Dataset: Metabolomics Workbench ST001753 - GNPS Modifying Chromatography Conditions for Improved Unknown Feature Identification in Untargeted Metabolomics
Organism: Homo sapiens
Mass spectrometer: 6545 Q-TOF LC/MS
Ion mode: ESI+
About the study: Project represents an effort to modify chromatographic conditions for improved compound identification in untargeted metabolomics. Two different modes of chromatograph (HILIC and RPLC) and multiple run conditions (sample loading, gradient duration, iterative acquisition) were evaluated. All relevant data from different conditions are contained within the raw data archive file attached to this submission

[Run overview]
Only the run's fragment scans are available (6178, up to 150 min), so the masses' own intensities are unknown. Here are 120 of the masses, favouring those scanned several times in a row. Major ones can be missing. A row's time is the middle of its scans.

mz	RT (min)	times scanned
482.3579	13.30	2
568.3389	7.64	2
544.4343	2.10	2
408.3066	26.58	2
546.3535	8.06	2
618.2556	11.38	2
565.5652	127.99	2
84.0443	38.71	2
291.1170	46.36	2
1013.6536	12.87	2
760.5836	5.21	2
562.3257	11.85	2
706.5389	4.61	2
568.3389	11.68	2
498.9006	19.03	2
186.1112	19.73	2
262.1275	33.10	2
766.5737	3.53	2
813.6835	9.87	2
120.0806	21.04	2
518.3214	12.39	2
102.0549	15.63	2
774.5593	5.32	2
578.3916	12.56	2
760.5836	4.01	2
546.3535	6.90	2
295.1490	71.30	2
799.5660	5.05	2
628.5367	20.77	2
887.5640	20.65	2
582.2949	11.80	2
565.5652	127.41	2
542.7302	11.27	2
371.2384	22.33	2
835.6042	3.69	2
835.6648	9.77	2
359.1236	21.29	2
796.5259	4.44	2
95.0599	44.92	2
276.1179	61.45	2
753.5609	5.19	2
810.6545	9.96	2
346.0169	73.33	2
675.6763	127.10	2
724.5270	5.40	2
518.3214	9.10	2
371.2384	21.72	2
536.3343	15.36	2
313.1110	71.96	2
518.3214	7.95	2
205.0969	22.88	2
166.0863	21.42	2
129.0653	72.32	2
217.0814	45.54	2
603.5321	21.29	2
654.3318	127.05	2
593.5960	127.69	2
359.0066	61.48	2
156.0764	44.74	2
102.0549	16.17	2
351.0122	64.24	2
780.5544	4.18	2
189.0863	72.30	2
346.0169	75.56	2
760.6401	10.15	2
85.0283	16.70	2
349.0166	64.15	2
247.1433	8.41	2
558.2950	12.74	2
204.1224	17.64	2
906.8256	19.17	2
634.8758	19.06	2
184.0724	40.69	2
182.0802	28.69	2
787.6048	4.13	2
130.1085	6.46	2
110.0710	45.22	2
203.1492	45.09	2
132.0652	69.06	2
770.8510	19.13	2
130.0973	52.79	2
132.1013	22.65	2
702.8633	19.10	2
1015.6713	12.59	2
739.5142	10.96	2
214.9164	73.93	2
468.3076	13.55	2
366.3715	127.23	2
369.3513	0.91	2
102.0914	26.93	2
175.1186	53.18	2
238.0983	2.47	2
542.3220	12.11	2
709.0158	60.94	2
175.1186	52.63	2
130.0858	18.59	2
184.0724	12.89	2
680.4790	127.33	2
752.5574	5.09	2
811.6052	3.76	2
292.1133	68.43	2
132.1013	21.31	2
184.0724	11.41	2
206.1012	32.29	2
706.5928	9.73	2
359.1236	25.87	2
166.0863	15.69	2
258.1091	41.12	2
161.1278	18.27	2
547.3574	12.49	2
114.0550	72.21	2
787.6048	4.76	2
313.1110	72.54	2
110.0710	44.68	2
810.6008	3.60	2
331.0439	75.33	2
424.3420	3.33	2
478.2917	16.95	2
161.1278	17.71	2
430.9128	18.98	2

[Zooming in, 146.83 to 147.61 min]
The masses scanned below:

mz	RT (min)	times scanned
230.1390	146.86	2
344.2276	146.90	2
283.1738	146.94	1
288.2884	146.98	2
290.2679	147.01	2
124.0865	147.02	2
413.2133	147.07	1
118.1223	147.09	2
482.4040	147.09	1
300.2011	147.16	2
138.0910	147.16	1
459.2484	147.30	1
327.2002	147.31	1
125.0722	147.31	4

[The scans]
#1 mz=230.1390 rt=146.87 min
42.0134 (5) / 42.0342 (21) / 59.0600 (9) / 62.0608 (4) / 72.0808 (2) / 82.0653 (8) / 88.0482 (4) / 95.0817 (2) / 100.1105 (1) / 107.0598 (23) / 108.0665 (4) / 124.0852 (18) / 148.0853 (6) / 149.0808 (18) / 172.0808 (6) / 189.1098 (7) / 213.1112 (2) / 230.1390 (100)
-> Composition C12H16N5+; not identified further. This scan alone may not settle the call.

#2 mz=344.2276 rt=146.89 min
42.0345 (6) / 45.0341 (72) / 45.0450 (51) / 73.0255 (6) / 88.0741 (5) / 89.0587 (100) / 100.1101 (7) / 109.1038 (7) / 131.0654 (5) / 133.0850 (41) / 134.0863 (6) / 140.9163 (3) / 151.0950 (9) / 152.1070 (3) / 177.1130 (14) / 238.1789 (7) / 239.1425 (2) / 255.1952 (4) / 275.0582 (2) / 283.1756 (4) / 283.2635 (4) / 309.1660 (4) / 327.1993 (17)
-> Small ions: 89.0587 C4H9O2+, 45.0341 C2H5O+, 42.0345 C2H4N+. Often a marker: 89.0587 (polyethylene glycol unit); isomers are possible.

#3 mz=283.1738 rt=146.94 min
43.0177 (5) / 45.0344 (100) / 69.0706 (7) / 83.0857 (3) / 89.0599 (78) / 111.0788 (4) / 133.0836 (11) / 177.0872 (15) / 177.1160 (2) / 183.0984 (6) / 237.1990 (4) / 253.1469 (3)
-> Hexaethylene glycol, OCCOCCOCCOCCOCCOCCO; C12H26O7, [M+H]+. No standard was run. Class: Organooxygen compounds.
Peak formulas, by exact mass:
43.0177 C2H3O+
45.0344 C2H5O+
69.0706 C5H9+
89.0599 C4H9O2+
Chance of each structure for C12H26O7 [M+H]+:
Hexaethylene glycol, OCCOCCOCCOCCOCCOCCO 0.95
not listed 0.05

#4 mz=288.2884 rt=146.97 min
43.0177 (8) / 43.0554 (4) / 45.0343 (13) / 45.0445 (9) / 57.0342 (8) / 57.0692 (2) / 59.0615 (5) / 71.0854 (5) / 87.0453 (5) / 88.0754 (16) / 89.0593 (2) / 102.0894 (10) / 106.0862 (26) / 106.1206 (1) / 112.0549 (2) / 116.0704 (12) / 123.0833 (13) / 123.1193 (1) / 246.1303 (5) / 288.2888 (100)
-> Composition C17H38NO2+; not identified further.
Peak formulas, by exact mass:
43.0177 C2H3O+
45.0343 C2H5O+
57.0342 C3H5O+
57.0692 C4H9+
71.0854 C5H11+
88.0754 C4H10NO+
106.0862 C4H12NO2+
288.2888 C17H38NO2+ precursor

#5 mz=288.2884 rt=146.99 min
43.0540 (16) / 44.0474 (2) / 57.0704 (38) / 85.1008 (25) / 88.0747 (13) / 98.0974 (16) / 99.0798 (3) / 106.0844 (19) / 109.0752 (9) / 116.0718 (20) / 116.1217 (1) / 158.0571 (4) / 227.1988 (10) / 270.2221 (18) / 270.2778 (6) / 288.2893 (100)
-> Composition C17H38NO2+; not identified further.
Peak formulas, by exact mass:
43.0540 C3H7+
57.0704 C4H9+
85.1008 C6H13+
88.0747 C4H10NO+
99.0798 C6H11O+
270.2778 C17H36NO+ loss of H2O
288.2893 C17H38NO2+ precursor

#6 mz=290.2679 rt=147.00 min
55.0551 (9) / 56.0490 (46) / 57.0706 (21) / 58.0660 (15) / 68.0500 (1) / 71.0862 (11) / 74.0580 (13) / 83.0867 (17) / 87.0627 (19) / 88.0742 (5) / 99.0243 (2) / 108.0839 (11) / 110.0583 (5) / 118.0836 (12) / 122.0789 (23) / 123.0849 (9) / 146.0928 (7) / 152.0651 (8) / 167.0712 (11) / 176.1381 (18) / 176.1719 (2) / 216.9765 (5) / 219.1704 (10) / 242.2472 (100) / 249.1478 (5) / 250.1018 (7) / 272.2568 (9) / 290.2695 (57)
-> Composition C16H36NO3+; not identified further.
Peak formulas, by exact mass:
55.0551 C4H7+
56.0490 C3H6N+
57.0706 C4H9+
58.0660 C3H8N+
71.0862 C5H11+
242.2472 C15H32NO+ loss of CH4O2
272.2568 C16H34NO2+ loss of H2O
290.2695 C16H36NO3+ precursor
Chance of each structure for C16H32O3 [M+NH4]+:
16-hydroxypalmitic acid, O=C(O)CCCCCCCCCCCCCCCO 0.07
hydroxyhexadecanoate, CCCCCCCCCCCCCCC(O)C(=O)O 0.06
not listed 0.87

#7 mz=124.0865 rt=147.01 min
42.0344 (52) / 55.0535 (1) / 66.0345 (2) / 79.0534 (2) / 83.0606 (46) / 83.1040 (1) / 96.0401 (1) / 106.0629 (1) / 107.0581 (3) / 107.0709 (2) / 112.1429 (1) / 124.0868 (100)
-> Composition C6H10N3+; not identified further.
Peak formulas, by exact mass:
42.0344 C2H4N+ loss of C4H6N2
83.0606 C4H7N2+ loss of C2H3N
124.0868 C6H10N3+ precursor

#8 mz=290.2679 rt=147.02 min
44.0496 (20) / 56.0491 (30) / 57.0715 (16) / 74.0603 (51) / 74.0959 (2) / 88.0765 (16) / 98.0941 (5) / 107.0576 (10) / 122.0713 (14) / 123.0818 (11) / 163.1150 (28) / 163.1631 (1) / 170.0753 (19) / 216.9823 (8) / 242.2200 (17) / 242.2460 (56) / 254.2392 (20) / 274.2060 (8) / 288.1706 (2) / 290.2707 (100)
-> Formula candidates: C16H36NO3+, score 0.44. Small ions: 88.0765 C4H10NO+, 74.0603 C3H8NO+, 56.0491 C3H6N+, 44.0496 C2H6N+.

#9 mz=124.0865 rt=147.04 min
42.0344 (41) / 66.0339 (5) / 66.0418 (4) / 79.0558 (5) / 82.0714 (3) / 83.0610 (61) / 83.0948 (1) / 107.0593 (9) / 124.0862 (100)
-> Composition C6H10N3+; not identified further.
Peak formulas, by exact mass:
42.0344 C2H4N+ loss of C4H6N2
66.0339 C4H4N+ loss of C2H6N2
83.0610 C4H7N2+ loss of C2H3N
107.0593 C6H7N2+ loss of NH3
124.0862 C6H10N3+ precursor

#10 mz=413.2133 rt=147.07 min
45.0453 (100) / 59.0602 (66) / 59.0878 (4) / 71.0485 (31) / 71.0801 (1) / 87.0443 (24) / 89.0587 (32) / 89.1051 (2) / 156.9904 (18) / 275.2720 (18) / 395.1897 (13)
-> Formula candidates: C17H37N2O5S2+, score 0.13. Small ions: 89.0587 C4H9O2+, 87.0443 C4H7O2+, 59.0602 C2H7N2+. Often a marker: 89.0587 (polyethylene glycol unit); isomers are possible.

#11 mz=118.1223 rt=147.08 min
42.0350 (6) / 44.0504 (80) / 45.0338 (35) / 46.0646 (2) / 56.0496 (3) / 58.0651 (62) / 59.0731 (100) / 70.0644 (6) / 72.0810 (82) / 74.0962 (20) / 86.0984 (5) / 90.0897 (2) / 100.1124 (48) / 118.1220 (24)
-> [M+H]+ of C6H15NO, probably N,N-Diethylethanolamine, CCN(CC)CCO. Class: Organonitrogen compounds.
Peak formulas, by exact mass:
45.0338 C2H5O+ loss of C4H11N
58.0651 C3H8N+ loss of C3H8O
70.0644 C4H8N+
72.0810 C4H10N+ loss of C2H6O
74.0962 C4H12N+ loss of C2H4O
100.1124 C6H14N+ loss of H2O
118.1220 C6H16NO+ precursor
Chance of each structure for C6H15NO [M+H]+:
N,N-Diethylethanolamine, CCN(CC)CCO 0.80
not listed 0.20

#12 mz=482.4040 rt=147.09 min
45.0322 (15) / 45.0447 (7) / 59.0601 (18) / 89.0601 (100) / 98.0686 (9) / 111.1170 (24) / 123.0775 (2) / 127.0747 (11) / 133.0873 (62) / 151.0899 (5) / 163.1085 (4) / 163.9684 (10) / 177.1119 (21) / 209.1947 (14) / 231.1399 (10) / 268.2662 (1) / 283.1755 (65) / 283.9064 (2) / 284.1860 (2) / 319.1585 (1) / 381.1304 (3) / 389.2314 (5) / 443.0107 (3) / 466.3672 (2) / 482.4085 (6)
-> Best ion formula, uncertain: C25H56NO7+. This spectrum alone may not be enough to confirm it.
Peak formulas, by exact mass:
111.1170 C8H15+
127.0747 C7H11O2+
283.1755 C12H27O7+
482.4085 C25H56NO7+ precursor
Chance of each structure for C25H52O7 [M+NH4]+:
CCCCCCCCCCCCCOCCOCCOCCOCCOCCOCCO 0.11
not listed 0.89

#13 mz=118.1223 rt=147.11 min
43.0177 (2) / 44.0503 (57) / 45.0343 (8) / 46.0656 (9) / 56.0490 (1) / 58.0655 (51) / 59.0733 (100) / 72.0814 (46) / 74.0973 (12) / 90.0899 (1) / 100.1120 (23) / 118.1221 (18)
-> [M+H]+ of C6H15NO, probably N,N-Diethylethanolamine, CCN(CC)CCO. Class: Organonitrogen compounds.
Peak formulas, by exact mass:
44.0503 C2H6N+ loss of C4H10O
45.0343 C2H5O+ loss of C4H11N
46.0656 C2H8N+ loss of C4H8O
58.0655 C3H8N+ loss of C3H8O
72.0814 C4H10N+ loss of C2H6O
100.1120 C6H14N+ loss of H2O
118.1221 C6H16NO+ precursor
Chance of each structure for C6H15NO [M+H]+:
N,N-Diethylethanolamine, CCN(CC)CCO 0.80
not listed 0.20

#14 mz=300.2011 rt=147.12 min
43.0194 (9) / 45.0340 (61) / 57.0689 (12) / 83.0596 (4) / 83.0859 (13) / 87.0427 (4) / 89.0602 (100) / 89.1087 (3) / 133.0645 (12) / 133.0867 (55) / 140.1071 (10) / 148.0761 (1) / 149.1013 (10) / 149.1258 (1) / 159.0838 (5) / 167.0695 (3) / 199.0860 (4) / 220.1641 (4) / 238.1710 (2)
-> [M+NH4]+ of C12H26O7, probably Hexaethylene glycol, OCCOCCOCCOCCOCCOCCO.
Peak formulas, by exact mass:
45.0340 C2H5O+
57.0689 C4H9+
83.0859 C6H11+
89.0602 C4H9O2+
133.0645 C9H9O+
133.0867 C6H13O3+
Chance of each structure for C12H26O7 [M+NH4]+:
Hexaethylene glycol, OCCOCCOCCOCCOCCOCCO 0.87
not listed 0.13

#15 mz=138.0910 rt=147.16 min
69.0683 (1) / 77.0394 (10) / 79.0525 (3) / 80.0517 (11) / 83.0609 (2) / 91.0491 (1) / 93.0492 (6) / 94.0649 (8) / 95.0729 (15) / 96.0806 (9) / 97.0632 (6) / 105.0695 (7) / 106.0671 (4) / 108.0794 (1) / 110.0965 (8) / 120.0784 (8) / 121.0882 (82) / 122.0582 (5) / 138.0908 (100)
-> Ion C8H12NO+, likely [M+H]+ of C8H11NO; structure open.
Peak formulas, by exact mass:
77.0394 C6H5+ loss of C2H7NO
94.0649 C6H8N+ loss of C2H4O
96.0806 C6H10N+ loss of C2H2O
110.0965 C7H12N+ loss of CO
121.0882 C8H11N+•
138.0908 C8H12NO+ precursor
Chance of each structure:
2,4,6-Trimethylpyridine 1-oxide, Cc1cc(C)[n+]([O-])c(C)c1 as [M+H]+ 0.25
1-hydroxy-2,4,5-trimethylpyridin-1-ium, Cc1cc(C)[n+](O)cc1C as [M]+ 0.13
1-hydroxy-2,3,6-trimethylpyridin-1-ium, Cc1ccc(C)[n+](O)c1C as [M]+ 0.09
1-hydroxy-2,3,4-trimethylpyridin-1-ium, Cc1cc[n+](O)c(C)c1C as [M]+ 0.07
2,3,5-trimethyl-1-oxidopyridin-1-ium, Cc1cc(C)c(C)[n+]([O-])c1 as [M+H]+ 0.04
not listed 0.42

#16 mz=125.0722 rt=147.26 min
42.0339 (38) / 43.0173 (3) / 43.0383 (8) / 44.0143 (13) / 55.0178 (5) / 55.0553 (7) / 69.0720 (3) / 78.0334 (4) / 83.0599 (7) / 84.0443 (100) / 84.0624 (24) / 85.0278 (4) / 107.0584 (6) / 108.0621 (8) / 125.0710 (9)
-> Composition C6H9N2O+; not identified further.
Peak formulas, by exact mass:
42.0339 C2H4N+ loss of C4H5NO
55.0178 C3H3O+ loss of C3H6N2
83.0599 C4H7N2+ loss of C2H2O
84.0443 C4H6NO+ loss of C2H3N
125.0710 C6H9N2O+ precursor

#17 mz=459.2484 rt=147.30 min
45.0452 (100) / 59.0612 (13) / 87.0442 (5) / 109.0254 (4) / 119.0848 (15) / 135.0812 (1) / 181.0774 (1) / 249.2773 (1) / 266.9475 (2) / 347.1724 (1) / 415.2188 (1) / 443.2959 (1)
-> Small ions: 119.0848 C9H11+, 87.0442 C4H7O2+, 59.0612 C2H7N2+.

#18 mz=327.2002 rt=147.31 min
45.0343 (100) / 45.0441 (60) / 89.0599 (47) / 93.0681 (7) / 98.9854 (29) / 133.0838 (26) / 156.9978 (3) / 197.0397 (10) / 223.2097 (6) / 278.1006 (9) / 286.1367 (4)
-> Likely heptaethylene glycol, OCCOCCOCCOCCOCCOCCOCCO or a close isomer (C14H30O8, [M+H]+). Class: Organooxygen compounds.
Peak formulas, by exact mass:
45.0343 C2H5O+
89.0599 C4H9O2+
Chance of each structure for C14H30O8 [M+H]+:
heptaethylene glycol, OCCOCCOCCOCCOCCOCCOCCO 0.47
not listed 0.53

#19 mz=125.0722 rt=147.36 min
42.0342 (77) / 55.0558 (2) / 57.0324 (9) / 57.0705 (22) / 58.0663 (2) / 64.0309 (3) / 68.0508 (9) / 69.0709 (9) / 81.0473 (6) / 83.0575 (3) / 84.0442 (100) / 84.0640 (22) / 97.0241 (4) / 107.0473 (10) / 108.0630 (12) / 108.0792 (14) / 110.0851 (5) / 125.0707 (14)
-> Small ions: 84.0442 C4H6NO+, 57.0705 C4H9+, 42.0342 C2H4N+. Often a marker: 84.0442 (glutamate or glutamine fragment); isomers are possible.

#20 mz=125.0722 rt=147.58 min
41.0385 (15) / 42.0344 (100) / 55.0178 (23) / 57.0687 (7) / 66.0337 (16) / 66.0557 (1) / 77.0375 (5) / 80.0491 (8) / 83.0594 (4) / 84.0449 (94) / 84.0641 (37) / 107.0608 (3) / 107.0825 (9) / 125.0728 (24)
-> Composition C6H9N2O+; not identified further.
Peak formulas, by exact mass:
41.0385 C3H5+ loss of C3H4N2O
42.0344 C2H4N+ loss of C4H5NO
55.0178 C3H3O+ loss of C3H6N2
66.0337 C4H4N+ loss of C2H5NO
80.0491 C5H6N+ loss of CH3NO
83.0594 C4H7N2+ loss of C2H2O
84.0449 C4H6NO+ loss of C2H3N

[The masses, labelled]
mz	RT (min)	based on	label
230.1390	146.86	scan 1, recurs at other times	probably C12H16N5+ (perhaps background, or a peak's tail)
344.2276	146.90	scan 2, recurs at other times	unlabelled (perhaps background, or a peak's tail)
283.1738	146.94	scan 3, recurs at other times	Hexaethylene glycol, C12H26O7 [M+H]+, usually a lab contaminant (perhaps background, or a peak's tail)
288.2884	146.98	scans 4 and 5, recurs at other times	C17H38NO2+ (perhaps background, or a peak's tail)
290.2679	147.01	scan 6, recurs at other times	C16H36NO3+ (perhaps background, or a peak's tail)
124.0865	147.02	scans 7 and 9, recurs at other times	C6H10N3+ (perhaps background, or a peak's tail)
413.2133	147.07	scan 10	unlabelled
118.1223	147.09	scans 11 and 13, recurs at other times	likely N,N-Diethylethanolamine, C6H15NO [M+H]+, usually a lab contaminant (perhaps background, or a peak's tail)
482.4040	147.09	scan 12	tentatively C25H56NO7+
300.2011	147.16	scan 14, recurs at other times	likely Hexaethylene glycol, C12H26O7 [M+NH4]+, usually a lab contaminant (perhaps background, or a peak's tail)
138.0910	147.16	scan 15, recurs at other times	probably C8H11NO [M+H]+ (perhaps background, or a peak's tail)
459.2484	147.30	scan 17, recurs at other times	unlabelled (perhaps background, or a peak's tail)
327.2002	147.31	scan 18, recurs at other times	likely heptaethylene glycol or an isomer, C14H30O8 [M+H]+, usually a lab contaminant (perhaps background, or a peak's tail)
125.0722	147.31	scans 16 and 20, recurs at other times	C6H9N2O+ (perhaps background, or a peak's tail)